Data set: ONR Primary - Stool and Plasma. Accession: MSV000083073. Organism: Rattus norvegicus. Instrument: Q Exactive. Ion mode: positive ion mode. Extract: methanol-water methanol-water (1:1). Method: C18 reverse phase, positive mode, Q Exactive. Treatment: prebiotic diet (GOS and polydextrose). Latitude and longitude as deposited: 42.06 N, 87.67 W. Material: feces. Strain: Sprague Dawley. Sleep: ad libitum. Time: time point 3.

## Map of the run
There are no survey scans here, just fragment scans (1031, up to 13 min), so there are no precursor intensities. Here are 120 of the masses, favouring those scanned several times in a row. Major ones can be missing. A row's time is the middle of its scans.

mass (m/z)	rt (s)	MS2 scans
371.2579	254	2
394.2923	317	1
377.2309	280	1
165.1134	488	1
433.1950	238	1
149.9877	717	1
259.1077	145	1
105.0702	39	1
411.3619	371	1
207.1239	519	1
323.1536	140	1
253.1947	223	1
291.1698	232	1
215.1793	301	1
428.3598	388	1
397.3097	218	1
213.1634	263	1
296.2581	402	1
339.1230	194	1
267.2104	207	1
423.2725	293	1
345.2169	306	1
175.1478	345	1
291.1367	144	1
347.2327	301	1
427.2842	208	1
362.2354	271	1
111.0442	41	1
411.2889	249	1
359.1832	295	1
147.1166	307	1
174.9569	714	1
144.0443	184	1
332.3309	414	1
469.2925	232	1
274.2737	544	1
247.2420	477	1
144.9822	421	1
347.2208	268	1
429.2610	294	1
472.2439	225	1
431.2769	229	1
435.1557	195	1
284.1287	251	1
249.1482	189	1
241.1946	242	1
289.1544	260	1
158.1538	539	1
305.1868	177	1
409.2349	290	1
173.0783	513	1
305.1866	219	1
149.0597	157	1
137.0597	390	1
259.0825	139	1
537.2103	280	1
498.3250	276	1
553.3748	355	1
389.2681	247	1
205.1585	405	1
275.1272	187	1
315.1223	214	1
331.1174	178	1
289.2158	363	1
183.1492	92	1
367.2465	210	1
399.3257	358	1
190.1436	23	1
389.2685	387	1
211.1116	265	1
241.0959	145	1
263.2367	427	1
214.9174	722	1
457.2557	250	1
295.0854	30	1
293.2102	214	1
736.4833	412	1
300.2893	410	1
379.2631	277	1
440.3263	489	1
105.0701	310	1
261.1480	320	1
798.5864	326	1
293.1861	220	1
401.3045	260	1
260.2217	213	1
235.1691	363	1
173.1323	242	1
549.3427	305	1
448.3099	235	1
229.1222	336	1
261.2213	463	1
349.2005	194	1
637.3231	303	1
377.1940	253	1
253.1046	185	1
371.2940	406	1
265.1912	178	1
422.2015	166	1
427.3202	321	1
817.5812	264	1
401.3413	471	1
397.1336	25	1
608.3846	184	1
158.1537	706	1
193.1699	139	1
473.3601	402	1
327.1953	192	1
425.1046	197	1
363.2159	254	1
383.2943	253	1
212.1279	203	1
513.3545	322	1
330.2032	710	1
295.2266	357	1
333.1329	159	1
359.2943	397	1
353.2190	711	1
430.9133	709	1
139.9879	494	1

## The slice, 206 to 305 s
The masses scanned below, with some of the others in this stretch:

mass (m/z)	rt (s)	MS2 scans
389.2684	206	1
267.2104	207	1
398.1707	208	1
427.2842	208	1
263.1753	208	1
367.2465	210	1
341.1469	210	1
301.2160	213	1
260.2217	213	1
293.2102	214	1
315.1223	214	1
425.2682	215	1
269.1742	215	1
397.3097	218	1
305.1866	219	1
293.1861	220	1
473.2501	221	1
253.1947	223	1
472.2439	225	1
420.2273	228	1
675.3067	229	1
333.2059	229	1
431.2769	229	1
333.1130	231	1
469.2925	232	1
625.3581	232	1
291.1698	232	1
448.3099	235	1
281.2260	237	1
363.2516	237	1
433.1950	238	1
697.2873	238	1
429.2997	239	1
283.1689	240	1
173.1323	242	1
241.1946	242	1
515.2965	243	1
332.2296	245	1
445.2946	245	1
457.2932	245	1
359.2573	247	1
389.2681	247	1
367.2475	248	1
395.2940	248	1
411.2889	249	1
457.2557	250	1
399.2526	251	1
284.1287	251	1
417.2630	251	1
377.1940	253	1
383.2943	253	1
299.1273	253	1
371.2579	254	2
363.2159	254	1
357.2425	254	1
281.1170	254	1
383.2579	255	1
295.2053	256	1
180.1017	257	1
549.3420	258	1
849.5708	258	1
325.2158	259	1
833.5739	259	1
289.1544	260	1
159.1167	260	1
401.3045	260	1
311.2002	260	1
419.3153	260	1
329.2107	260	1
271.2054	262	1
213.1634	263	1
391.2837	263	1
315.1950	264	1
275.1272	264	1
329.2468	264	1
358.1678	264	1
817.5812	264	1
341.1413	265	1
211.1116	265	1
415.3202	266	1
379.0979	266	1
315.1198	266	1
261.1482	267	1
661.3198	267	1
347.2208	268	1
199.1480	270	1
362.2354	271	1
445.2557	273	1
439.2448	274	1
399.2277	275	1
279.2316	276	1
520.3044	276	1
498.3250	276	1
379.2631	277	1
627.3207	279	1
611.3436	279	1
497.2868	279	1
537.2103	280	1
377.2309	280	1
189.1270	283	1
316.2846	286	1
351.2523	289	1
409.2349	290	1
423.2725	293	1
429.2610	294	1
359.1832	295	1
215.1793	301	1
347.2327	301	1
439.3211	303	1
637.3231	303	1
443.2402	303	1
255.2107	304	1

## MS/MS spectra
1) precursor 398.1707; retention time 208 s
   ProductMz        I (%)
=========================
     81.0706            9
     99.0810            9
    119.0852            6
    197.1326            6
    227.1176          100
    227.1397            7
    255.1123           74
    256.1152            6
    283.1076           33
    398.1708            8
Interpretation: C21H24N3O5+; most likely C21H23N3O5 as [M+H]+. No structure assigned.
Annotated peaks: 398.1708 C21H24N3O5+ precursor; 283.1076 C16H15N2O3+; 255.1123 C15H15N2O2+; 227.1397 C11H19N2O3+; 227.1176 C14H15N2O+; 197.1326 C15H17+; 119.0852 C9H11+; 99.0810 C6H11O+; 81.0706 C6H9+

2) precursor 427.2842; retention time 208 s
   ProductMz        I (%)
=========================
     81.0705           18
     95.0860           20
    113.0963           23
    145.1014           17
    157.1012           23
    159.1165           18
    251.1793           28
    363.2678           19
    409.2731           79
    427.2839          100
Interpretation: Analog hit: 3-alpha-7-beta-12-keto | CC(CCC(=O)O)C1CCC2C3C(O)CC4CC(O)CCC4(C)C3CC(=O)C12C | [M+H-2H2O]+ | delta +56.0262 | +C3H4O. That gives C27H39O4+. The link is tentative.
Annotated peaks: 427.2839 C27H39O4+ precursor; 409.2731 C27H37O3+ (H2O lost); 363.2678 C26H35O+ (CH2O2 + H2O lost); 251.1793 C19H23+; 159.1165 C12H15+; 157.1012 C12H13+; 145.1014 C11H13+; 95.0860 C7H11+

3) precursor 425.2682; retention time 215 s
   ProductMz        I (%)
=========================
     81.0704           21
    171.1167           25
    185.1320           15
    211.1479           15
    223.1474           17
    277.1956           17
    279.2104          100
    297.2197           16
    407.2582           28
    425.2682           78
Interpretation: Composition C27H37O4+; not identified further.
Annotated peaks: 425.2682 C27H37O4+ precursor; 407.2582 C27H35O3+ (H2O lost); 279.2104 C21H27+; 277.1956 C21H25+; 223.1474 C17H19+; 211.1479 C16H19+; 185.1320 C14H17+; 171.1167 C13H15+; 81.0704 C6H9+

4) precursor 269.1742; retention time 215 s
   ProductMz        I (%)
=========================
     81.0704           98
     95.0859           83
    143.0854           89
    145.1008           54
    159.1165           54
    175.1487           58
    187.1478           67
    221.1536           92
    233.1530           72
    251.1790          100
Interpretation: C15H25O4+; most likely C15H24O4 as [M+H]+. No structure assigned.
Annotated peaks: 233.1530 C15H21O2+ (2 H2O lost); 221.1536 C14H21O2+ (CH4O2 lost); 187.1478 C14H19+; 175.1487 C13H19+ (C2H6O4 lost); 159.1165 C12H15+; 145.1008 C11H13+; 143.0854 C11H11+; 95.0859 C7H11+; 81.0704 C6H9+

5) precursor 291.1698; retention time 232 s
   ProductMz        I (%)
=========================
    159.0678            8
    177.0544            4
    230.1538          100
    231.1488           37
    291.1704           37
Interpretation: Ion formula probably C16H23N2O3+.
Annotated peaks: 291.1704 C16H23N2O3+ precursor; 231.1488 C14H19N2O+ (C2H4O2 lost); 230.1538 C15H20NO+ (CH3NO2 lost); 177.0544 C10H9O3+

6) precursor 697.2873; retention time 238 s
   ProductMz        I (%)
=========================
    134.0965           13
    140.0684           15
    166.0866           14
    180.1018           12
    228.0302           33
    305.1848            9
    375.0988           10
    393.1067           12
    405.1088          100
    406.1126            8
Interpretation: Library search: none. No confident formula. Low-mass fragments fit 166.0866 C9H12NO2+, 134.0965 C9H12N+.

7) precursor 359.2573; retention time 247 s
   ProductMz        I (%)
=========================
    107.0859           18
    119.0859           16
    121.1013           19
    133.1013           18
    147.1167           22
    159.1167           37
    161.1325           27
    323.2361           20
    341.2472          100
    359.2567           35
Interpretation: Composition C23H35O3+; not identified further. Class: Steroids and steroid derivatives.
Annotated peaks: 359.2567 C23H35O3+ precursor; 341.2472 C23H33O2+ (H2O lost); 161.1325 C12H17+; 159.1167 C12H15+; 147.1167 C11H15+; 133.1013 C10H13+; 121.1013 C9H13+; 119.0859 C9H11+; 107.0859 C8H11+

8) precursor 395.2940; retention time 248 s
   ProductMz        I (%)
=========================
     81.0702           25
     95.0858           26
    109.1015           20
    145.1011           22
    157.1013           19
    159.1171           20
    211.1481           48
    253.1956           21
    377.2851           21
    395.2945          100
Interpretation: Composition C27H39O2+; not identified further. Class: Steroids and steroid derivatives.
Annotated peaks: 395.2945 C27H39O2+ precursor; 377.2851 C27H37O+ (H2O lost); 253.1956 C19H25+; 211.1481 C16H19+; 159.1171 C12H15+; 157.1013 C12H13+; 145.1011 C11H13+; 109.1015 C8H13+; 95.0858 C7H11+; 81.0702 C6H9+

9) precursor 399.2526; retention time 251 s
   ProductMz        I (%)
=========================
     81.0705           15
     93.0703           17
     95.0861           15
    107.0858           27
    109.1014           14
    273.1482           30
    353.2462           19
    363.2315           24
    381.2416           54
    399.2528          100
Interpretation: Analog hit: Iloprost | CC#CCC(C)C(O)C=CC1C(O)CC2CC(=CCCCC(=O)O)CC21 | [M+H-H2O]+ | delta +56.0262 | +C3H4O. Ion formula C25H35O4+. The formula is firmer than the structure.
Annotated peaks: 399.2528 C25H35O4+ precursor; 381.2416 C25H33O3+ (H2O lost); 363.2315 C25H31O2+ (2 H2O lost); 273.1482 C17H21O3+; 109.1014 C8H13+; 107.0858 C8H11+; 95.0861 C7H11+; 93.0703 C7H9+; 81.0705 C6H9+

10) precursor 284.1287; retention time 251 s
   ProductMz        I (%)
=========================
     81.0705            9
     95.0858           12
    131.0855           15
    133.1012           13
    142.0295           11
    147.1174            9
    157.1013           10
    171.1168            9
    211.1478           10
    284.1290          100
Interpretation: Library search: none. Ranked ion formulas (unconfirmed): C17H18NO3+ 0.22. Low-mass fragments fit 171.1168 C13H15+, 157.1013 C12H13+, 147.1174 C11H15+, 133.1012 C10H13+, 131.0855 C10H11+, 95.0858 C7H11+, 81.0705 C6H9+.

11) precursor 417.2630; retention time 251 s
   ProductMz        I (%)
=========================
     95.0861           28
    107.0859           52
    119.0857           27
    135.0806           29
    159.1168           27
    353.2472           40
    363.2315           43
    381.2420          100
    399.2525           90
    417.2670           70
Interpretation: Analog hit: Gitoxigenin | CC12CCC(O)CC1CCC1C2CCC2(C)C(C3=CC(=O)OC3)C(O)CC12O | [M+H-H2O]+ | delta +44.0262 | +C2H4O. That gives C25H37O5+. The formula is firmer than the structure.
Annotated peaks: 417.2670 C25H37O5+ precursor; 399.2525 C25H35O4+ (H2O lost); 381.2420 C25H33O3+ (2 H2O lost); 363.2315 C25H31O2+ (3 H2O lost); 353.2472 C24H33O2+ (CH2O2 + H2O lost); 159.1168 C12H15+; 135.0806 C9H11O+; 119.0857 C9H11+; 107.0859 C8H11+; 95.0861 C7H11+

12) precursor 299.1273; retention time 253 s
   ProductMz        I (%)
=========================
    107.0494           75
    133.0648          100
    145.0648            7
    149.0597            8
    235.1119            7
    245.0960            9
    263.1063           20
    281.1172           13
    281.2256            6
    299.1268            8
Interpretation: Level 2: Enterolactone | C18H18O4 | [M+H]+ | O=C1OCC(Cc2cccc(O)c2)C1Cc1cccc(O)c1.
Annotated peaks: 299.1268 C18H19O4+ precursor; 281.1172 C18H17O3+ (H2O lost); 263.1063 C18H15O2+ (2 H2O lost); 245.0960 C18H13O+ (3 H2O lost); 235.1119 C17H15O+ (CH2O2 + H2O lost); 149.0597 C9H9O2+; 145.0648 C10H9O+; 133.0648 C9H9O+; 107.0494 C7H7O+ (*Cc1cccc(O)c1)

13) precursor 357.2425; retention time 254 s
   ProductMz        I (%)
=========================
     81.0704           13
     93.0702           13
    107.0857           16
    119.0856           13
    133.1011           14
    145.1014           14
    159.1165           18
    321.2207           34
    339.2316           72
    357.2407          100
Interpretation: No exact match. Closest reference: 9-acetyl-17-hydroxy-10,14-dimethyl-20-oxahexacyclo[11.9.0.0<2,10>.0<4,9>.0<14, 19>.0<19,21>]docosane, CC(=O)C12CCCCC1CC1C3CC4OC45CC(O)CCC5(C)C3CCC12C ([M+H]+ 387.2894), shifted by -30.0470 (-C2H6). So [M+H]+ of C23H32O3. The link is tentative.
Annotated peaks: 357.2407 C23H33O3+ precursor; 339.2316 C23H31O2+ (H2O lost); 321.2207 C23H29O+ (2 H2O lost); 159.1165 C12H15+; 145.1014 C11H13+; 133.1011 C10H13+; 119.0856 C9H11+; 107.0857 C8H11+; 93.0702 C7H9+; 81.0704 C6H9+

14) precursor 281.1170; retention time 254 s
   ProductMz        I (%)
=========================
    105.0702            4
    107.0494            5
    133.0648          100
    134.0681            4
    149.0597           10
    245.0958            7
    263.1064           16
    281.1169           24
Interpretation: Elutes with scan 12, and together they fit one molecule, C18H18O4, as [M+H]+ there and [M+H-H2O]+ here. That would make the ion C18H17O3+.
Annotated peaks: 281.1169 C18H17O3+ precursor; 263.1064 C18H15O2+ (H2O lost); 245.0958 C18H13O+ (2 H2O lost); 149.0597 C9H9O2+; 133.0648 C9H9O+; 107.0494 C7H7O+; 105.0702 C8H9+

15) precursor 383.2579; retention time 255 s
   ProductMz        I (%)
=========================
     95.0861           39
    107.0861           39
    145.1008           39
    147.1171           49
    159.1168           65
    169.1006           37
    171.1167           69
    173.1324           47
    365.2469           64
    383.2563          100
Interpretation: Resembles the [M+H-H2O]+ spectrum of 9-acetyl-17-hydroxy-10,14-dimethyl-20-oxahexacyclo[11.9.0.0<2,10>.0<4,9>.0<14, 19>.0<19,21>]docosane (CC(=O)C12CCCCC1CC1C3CC4OC45CC(O)CCC5(C)C3CCC12C, m/z 369.2788); the precursor differs by +O -H2. Ion formula C25H35O3+. Treat the relationship as a lead only.
Annotated peaks: 383.2563 C25H35O3+ precursor; 365.2469 C25H33O2+ (H2O lost); 173.1324 C13H17+; 171.1167 C13H15+; 169.1006 C13H13+; 159.1168 C12H15+; 147.1171 C11H15+; 145.1008 C11H13+; 107.0861 C8H11+; 95.0861 C7H11+

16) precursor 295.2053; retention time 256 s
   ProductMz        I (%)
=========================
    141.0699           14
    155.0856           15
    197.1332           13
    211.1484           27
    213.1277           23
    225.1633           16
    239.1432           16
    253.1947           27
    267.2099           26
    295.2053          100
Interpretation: Composition C21H27O+; not identified further.
Annotated peaks: 295.2053 C21H27O+ precursor; 253.1947 C19H25+ (C2H2O lost); 239.1432 C17H19O+ (C4H8 lost); 225.1633 C17H21+ (C4H6O lost); 213.1277 C15H17O+ (C6H10 lost); 211.1484 C16H19+ (C5H8O lost); 197.1332 C15H17+ (C6H10O lost); 155.0856 C12H11+; 141.0699 C11H9+

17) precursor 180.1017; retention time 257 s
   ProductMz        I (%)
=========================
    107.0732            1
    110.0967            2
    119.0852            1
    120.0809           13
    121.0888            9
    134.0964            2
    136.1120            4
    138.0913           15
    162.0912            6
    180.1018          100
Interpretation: Composition C10H14NO2+; not identified further.
Annotated peaks: 180.1018 C10H14NO2+ precursor; 162.0912 C10H12NO+ (H2O lost); 138.0913 C8H12NO+ (C2H2O lost); 136.1120 C9H14N+ (CO2 lost); 134.0964 C9H12N+ (CH2O2 lost); 121.0888 C8H11N+•; 120.0809 C8H10N+ (C2H4O2 lost); 119.0852 C9H11+ (CH3NO2 lost); 110.0967 C7H12N+ (C3H2O2 lost)

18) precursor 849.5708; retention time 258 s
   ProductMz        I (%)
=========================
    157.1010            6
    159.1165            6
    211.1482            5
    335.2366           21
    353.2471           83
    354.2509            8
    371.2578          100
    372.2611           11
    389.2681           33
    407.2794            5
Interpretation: Composition C48H81O12+; not identified further. Class: Steroids and steroid derivatives.
Annotated peaks: 407.2794 C24H39O5+; 389.2681 C24H37O4+; 371.2578 C24H35O3+; 353.2471 C24H33O2+; 335.2366 C24H31O+; 211.1482 C16H19+; 159.1165 C12H15+; 157.1010 C12H13+

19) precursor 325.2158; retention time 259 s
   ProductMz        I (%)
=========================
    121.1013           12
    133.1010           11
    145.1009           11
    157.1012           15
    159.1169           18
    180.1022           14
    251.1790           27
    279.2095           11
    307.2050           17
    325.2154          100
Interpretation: Composition C22H29O2+; not identified further.
Annotated peaks: 325.2154 C22H29O2+ precursor; 307.2050 C22H27O+ (H2O lost); 251.1790 C19H23+ (C3H6O2 lost); 159.1169 C12H15+; 157.1012 C12H13+; 145.1009 C11H13+; 133.1010 C10H13+; 121.1013 C9H13+

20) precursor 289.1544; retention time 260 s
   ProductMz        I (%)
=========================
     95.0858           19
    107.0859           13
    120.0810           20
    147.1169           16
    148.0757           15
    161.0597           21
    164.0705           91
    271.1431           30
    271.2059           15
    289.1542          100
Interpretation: Composition C16H21N2O3+; not identified further.
Annotated peaks: 289.1542 C16H21N2O3+ precursor; 164.0705 C9H10NO2+; 161.0597 C10H9O2+; 148.0757 C9H10NO+; 147.1169 C11H15+; 120.0810 C8H10N+; 107.0859 C8H11+; 95.0858 C7H11+

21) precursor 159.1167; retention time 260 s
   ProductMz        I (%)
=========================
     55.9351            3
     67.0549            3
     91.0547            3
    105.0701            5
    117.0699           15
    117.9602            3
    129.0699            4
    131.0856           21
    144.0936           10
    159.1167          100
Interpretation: Composition C12H15+; not identified further.
Annotated peaks: 159.1167 C12H15+ precursor; 144.0936 C11H12+•; 131.0856 C10H11+ (C2H4 lost); 129.0699 C10H9+ (C2H6 lost); 117.0699 C9H9+ (C3H6 lost); 105.0701 C8H9+ (C4H6 lost); 91.0547 C7H7+ (C5H8 lost); 67.0549 C5H7+ (C7H8 lost)

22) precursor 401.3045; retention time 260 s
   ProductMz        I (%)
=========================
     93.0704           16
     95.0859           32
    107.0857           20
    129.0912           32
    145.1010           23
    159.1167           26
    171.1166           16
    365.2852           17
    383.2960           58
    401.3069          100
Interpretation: Composition C26H41O3+; not identified further. Class: Steroids and steroid derivatives.
Annotated peaks: 401.3069 C26H41O3+ precursor; 383.2960 C26H39O2+ (H2O lost); 365.2852 C26H37O+ (2 H2O lost); 171.1166 C13H15+; 159.1167 C12H15+; 145.1010 C11H13+; 129.0912 C7H13O2+; 107.0857 C8H11+; 95.0859 C7H11+; 93.0704 C7H9+

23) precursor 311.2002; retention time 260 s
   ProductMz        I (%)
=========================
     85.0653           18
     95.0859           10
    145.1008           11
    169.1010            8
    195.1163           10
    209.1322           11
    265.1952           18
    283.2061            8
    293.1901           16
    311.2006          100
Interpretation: Composition C21H27O2+; not identified further.
Annotated peaks: 311.2006 C21H27O2+ precursor; 293.1901 C21H25O+ (H2O lost); 283.2061 C20H27O+ (CO lost); 265.1952 C20H25+ (CH2O2 lost); 209.1322 C16H17+; 195.1163 C15H15+; 169.1010 C13H13+; 145.1008 C11H13+; 95.0859 C7H11+; 85.0653 C5H9O+

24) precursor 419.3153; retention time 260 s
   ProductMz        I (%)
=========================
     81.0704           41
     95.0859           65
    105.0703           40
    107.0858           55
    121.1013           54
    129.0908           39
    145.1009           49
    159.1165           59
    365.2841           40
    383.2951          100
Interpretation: Composition C26H43O4+; not identified further.
Annotated peaks: 383.2951 C26H39O2+ (2 H2O lost); 365.2841 C26H37O+ (3 H2O lost); 159.1165 C12H15+; 145.1009 C11H13+; 129.0908 C7H13O2+; 121.1013 C9H13+; 107.0858 C8H11+; 105.0703 C8H9+; 95.0859 C7H11+; 81.0704 C6H9+

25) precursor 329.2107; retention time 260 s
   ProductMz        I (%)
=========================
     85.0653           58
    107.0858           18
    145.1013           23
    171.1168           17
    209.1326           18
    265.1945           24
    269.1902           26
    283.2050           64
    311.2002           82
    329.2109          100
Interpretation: Composition C21H29O3+; not identified further.
Annotated peaks: 329.2109 C21H29O3+ precursor; 311.2002 C21H27O2+ (H2O lost); 269.1902 C19H25O+ (C2H4O2 lost); 265.1945 C20H25+ (CH2O2 + H2O lost); 209.1326 C16H17+; 171.1168 C13H15+; 145.1013 C11H13+; 107.0858 C8H11+; 85.0653 C5H9O+

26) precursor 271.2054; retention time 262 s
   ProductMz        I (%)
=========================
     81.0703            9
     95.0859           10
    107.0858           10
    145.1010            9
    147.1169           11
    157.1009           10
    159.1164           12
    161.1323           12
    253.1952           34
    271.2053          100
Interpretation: Composition C19H27O+; not identified further.
Annotated peaks: 271.2053 C19H27O+ precursor; 253.1952 C19H25+ (H2O lost); 161.1323 C12H17+; 159.1164 C12H15+; 157.1009 C12H13+; 147.1169 C11H15+; 145.1010 C11H13+; 107.0858 C8H11+; 95.0859 C7H11+; 81.0703 C6H9+

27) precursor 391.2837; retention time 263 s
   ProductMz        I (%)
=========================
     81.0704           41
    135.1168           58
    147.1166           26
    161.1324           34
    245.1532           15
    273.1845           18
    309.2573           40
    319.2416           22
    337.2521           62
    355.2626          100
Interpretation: C24H39O4+; most likely C24H38O4 as [M+H]+. No structure assigned.
Structure candidates for C24H38O4 [M+H]+, most likely first: 6% 3beta,6beta-Dihydroxychol-4-en-24-oic Acid, CC(CCC(=O)O)C1CCC2C3CC(O)C4=CC(O)CCC4(C)C3CCC12C; 6% 3beta,7beta-Dihydroxychol-5-en-24-oic Acid, CC(CCC(=O)O)C1CCC2C3C(O)C=C4CC(O)CCC4(C)C3CCC12C; 88% something else
Annotated peaks: 355.2626 C24H35O2+ (2 H2O lost); 337.2521 C24H33O+ (3 H2O lost); 319.2416 C24H31+; 309.2573 C23H33+; 273.1845 C18H25O2+; 245.1532 C16H21O2+; 161.1324 C12H17+; 147.1166 C11H15+; 135.1168 C10H15+; 81.0704 C6H9+

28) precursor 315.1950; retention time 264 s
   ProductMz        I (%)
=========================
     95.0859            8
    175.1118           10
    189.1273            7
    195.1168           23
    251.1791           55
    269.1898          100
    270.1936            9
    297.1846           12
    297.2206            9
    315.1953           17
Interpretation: Composition C20H27O3+; not identified further.
Annotated peaks: 315.1953 C20H27O3+ precursor; 297.1846 C20H25O2+ (H2O lost); 269.1898 C19H25O+ (CH2O2 lost); 251.1791 C19H23+ (CH2O2 + H2O lost); 195.1168 C15H15+; 189.1273 C13H17O+; 175.1118 C12H15O+; 95.0859 C7H11+

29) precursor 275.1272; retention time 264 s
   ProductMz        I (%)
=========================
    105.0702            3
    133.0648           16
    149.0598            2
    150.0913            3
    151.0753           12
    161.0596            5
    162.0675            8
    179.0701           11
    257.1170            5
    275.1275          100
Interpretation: Composition C16H19O4+; not identified further.
Annotated peaks: 275.1275 C16H19O4+ precursor; 257.1170 C16H17O3+ (H2O lost); 179.0701 C10H11O3+ (C6H8O lost); 162.0675 C10H10O2+•; 161.0596 C10H9O2+; 151.0753 C9H11O2+; 149.0598 C9H9O2+; 133.0648 C9H9O+; 105.0702 C8H9+

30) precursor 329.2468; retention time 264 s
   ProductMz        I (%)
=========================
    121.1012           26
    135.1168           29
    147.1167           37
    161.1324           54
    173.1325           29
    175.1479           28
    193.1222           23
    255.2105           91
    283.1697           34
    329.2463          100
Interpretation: Composition C22H33O2+; not identified further.
Annotated peaks: 329.2463 C22H33O2+ precursor; 255.2105 C19H27+ (C3H6O2 lost); 193.1222 C12H17O2+; 175.1479 C13H19+; 173.1325 C13H17+; 161.1324 C12H17+; 147.1167 C11H15+; 135.1168 C10H15+; 121.1012 C9H13+

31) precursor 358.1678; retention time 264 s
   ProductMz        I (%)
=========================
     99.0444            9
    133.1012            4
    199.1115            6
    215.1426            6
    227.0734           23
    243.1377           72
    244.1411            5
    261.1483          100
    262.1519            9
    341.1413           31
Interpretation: C17H28NO5S+; most likely C17H24O5S as [M+NH4]+. No structure assigned.
Annotated peaks: 341.1413 C17H25O5S+ (NH3 lost); 261.1483 C16H21O3+; 243.1377 C16H19O2+; 227.0734 C11H15O3S+; 215.1426 C15H19O+; 199.1115 C14H15O+; 133.1012 C10H13+; 99.0444 C5H7O2+

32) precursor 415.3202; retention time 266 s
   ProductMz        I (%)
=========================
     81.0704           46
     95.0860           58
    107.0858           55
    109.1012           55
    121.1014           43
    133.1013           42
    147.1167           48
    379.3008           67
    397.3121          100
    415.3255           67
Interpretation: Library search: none. No confident formula. Precursor loses 2 H2O to 379.3008. Low-mass fragments fit 147.1167 C11H15+, 133.1013 C10H13+, 121.1014 C9H13+, 109.1012 C8H13+, 107.0858 C8H11+, 95.0860 C7H11+, 81.0704 C6H9+.

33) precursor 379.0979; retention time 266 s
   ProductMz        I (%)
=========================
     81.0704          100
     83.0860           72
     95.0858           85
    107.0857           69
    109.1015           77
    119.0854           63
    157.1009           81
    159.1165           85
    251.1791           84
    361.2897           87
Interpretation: Comes out with scan 31, and together they fit one molecule, C17H24O5S, as [M+NH4]+ there and [M+K]+ here. So this ion is probably C17H24KO5S+.
Annotated peaks: 159.1165 C12H15+; 157.1009 C12H13+; 119.0854 C9H11+; 109.1015 C8H13+; 107.0857 C8H11+; 95.0858 C7H11+; 83.0860 C6H11+; 81.0704 C6H9+

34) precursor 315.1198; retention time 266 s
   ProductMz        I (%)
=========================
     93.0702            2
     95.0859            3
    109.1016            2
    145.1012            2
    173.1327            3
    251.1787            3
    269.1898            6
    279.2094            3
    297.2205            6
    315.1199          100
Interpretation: Ion formula probably C16H20NaO5+. Another ion of the same compound would help confirm this.
Annotated peaks: 315.1199 C16H20NaO5+ precursor; 173.1327 C13H17+; 145.1012 C11H13+; 109.1016 C8H13+; 95.0859 C7H11+; 93.0702 C7H9+

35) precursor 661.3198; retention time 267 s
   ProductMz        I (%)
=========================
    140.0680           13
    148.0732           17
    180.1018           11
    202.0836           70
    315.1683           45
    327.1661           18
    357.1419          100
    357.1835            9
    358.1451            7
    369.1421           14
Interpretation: Ion formula probably C34H46N4NaO8+.
Annotated peaks: 357.1835 C23H26NaO2+; 327.1661 C14H23N4O5+; 315.1683 C16H24N2NaO3+; 202.0836 C10H13NNaO2+; 180.1018 C10H14NO2+; 148.0732 C7H11NNaO+; 140.0680 C5H11NNaO2+

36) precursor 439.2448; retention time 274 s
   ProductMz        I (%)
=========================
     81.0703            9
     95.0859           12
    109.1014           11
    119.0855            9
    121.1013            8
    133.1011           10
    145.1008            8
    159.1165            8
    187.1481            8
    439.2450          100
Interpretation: Ion formula probably C25H36NaO5+. Another ion of the same compound would help confirm this.
Annotated peaks: 439.2450 C25H36NaO5+ precursor; 187.1481 C14H19+; 159.1165 C12H15+; 145.1008 C11H13+; 133.1011 C10H13+; 121.1013 C9H13+; 119.0855 C9H11+; 109.1014 C8H13+; 95.0859 C7H11+; 81.0703 C6H9+

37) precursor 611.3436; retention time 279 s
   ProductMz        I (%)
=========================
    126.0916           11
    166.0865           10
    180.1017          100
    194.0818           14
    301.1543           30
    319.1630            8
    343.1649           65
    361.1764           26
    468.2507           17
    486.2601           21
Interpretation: C33H47N4O7+; most likely C33H46N4O7 as [M+H]+. No structure assigned.
Annotated peaks: 486.2601 C26H36N3O6+; 468.2507 C26H34N3O5+; 361.1764 C19H25N2O5+; 343.1649 C19H23N2O4+; 301.1543 C17H21N2O3+; 194.0818 C10H12NO3+; 180.1017 C10H14NO2+; 166.0865 C9H12NO2+; 126.0916 C7H12NO+

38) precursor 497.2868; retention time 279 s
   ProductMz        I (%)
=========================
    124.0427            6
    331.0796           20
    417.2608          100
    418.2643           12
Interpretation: Ion formula probably C28H42NaO6+. Another ion of the same compound would help confirm this.
Annotated peaks: 417.2608 C23H38NaO5+ (C5H4O lost)

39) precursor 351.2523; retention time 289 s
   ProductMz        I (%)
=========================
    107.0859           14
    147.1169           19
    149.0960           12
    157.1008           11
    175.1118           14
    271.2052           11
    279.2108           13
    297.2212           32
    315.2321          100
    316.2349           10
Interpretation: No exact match. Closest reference: a known compound, CC(CCC(=O)O)C1CCC2C3C(O)C(C)C4CC(O)CCC4(C)C3CC(O)C12C ([M+H-H2O]+ 405.2999), shifted by -54.0470 (-C4H6). Ion formula C21H35O4+. Treat the relationship as a lead only.
Annotated peaks: 315.2321 C21H31O2+ (2 H2O lost); 297.2212 C21H29O+ (3 H2O lost); 279.2108 C21H27+; 175.1118 C12H15O+; 157.1008 C12H13+; 147.1169 C11H15+; 107.0859 C8H11+

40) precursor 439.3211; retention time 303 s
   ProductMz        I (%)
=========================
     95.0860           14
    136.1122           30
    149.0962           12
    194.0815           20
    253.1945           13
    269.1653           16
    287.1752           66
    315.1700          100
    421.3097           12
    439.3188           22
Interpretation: Ion formula probably C29H43O3+. A better scan would help confirm this. Some main peaks are unassigned, so the spectrum may be mixed.

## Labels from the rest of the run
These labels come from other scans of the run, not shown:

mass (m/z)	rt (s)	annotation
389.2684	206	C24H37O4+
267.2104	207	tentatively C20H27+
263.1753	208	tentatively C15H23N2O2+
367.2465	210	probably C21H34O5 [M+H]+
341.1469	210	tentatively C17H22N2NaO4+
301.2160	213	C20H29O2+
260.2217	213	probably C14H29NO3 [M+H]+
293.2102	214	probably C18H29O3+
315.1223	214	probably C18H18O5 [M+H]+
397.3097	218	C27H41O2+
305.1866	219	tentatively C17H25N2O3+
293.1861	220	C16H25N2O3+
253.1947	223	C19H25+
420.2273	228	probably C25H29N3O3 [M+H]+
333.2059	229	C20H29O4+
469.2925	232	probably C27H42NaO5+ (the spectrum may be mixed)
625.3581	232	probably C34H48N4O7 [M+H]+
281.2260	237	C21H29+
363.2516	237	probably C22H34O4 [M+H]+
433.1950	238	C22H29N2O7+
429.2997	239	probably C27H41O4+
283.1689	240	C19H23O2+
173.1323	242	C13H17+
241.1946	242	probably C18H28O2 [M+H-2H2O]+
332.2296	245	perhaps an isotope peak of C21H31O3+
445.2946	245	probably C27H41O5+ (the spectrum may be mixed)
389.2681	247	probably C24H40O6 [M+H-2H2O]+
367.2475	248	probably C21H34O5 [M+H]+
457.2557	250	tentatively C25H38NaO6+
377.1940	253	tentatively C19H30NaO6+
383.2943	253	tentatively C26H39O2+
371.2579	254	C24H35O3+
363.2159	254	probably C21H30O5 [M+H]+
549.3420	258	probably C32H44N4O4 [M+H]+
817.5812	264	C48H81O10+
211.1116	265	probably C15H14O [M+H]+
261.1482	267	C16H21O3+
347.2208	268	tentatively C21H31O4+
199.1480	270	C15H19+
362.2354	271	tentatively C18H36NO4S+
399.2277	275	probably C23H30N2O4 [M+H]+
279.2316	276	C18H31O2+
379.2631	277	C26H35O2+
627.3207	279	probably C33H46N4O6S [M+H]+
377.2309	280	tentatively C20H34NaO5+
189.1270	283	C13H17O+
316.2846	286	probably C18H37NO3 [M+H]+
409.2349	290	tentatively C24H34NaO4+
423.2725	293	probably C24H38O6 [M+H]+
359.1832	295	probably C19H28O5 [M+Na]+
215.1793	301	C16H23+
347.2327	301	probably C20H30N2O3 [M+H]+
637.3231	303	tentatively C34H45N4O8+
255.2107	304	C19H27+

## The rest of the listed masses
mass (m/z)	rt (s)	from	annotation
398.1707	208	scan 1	probably C21H23N3O5 [M+H]+
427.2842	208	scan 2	C27H39O4+
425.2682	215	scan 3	C27H37O4+
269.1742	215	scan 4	probably C15H24O4 [M+H]+
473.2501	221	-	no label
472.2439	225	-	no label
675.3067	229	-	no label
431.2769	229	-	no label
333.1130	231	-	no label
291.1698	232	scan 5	tentatively C16H23N2O3+
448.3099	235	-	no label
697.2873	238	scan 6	no label
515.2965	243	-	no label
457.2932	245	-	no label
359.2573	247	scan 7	C23H35O3+
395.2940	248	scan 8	C27H39O2+
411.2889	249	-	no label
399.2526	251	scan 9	C25H35O4+
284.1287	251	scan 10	no label
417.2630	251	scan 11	C25H37O5+
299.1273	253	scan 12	putatively Enterolactone, C18H18O4 [M+H]+
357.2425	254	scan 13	probably C23H32O3 [M+H]+
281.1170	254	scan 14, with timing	probably [M+H-H2O]+ of the molecule that gives 299.1273 (putatively Enterolactone)
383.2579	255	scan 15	C25H35O3+
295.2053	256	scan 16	C21H27O+
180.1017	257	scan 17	C10H14NO2+
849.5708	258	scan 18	C48H81O12+
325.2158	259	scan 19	C22H29O2+
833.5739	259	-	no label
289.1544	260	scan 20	C16H21N2O3+
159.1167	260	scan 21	C12H15+
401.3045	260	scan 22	C26H41O3+
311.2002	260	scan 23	C21H27O2+
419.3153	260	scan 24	C26H43O4+
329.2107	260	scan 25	C21H29O3+
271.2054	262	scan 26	C19H27O+
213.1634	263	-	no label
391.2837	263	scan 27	probably C24H38O4 [M+H]+
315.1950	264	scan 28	C20H27O3+
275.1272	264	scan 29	C16H19O4+
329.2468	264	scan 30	C22H33O2+
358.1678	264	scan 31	probably C17H24O5S [M+NH4]+
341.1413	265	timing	probably [M+H]+ of the molecule that gives 358.1678 (C17H24O5S)
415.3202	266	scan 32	no label
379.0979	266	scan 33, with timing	probably [M+K]+ of the molecule that gives 358.1678 (C17H24O5S)
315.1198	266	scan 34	tentatively C16H20NaO5+
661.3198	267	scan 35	tentatively C34H46N4NaO8+
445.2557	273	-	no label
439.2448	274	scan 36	tentatively C25H36NaO5+
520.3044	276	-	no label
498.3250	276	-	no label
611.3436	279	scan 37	probably C33H46N4O7 [M+H]+
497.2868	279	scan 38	tentatively C28H42NaO6+
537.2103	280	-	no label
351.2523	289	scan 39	C21H35O4+
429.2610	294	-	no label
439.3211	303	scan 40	tentatively C29H43O3+ (the spectrum may be mixed)
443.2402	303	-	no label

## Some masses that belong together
- At 253 s, 2 masses probably come from one molecule, putatively Enterolactone (C18H18O4): 299.1273 [M+H]+ and 281.1170 [M+H-H2O]+.
- At 264 s, 3 masses probably come from one molecule, C17H24O5S: 358.1678 [M+NH4]+, 341.1413 [M+H]+ and 379.0979 [M+K]+.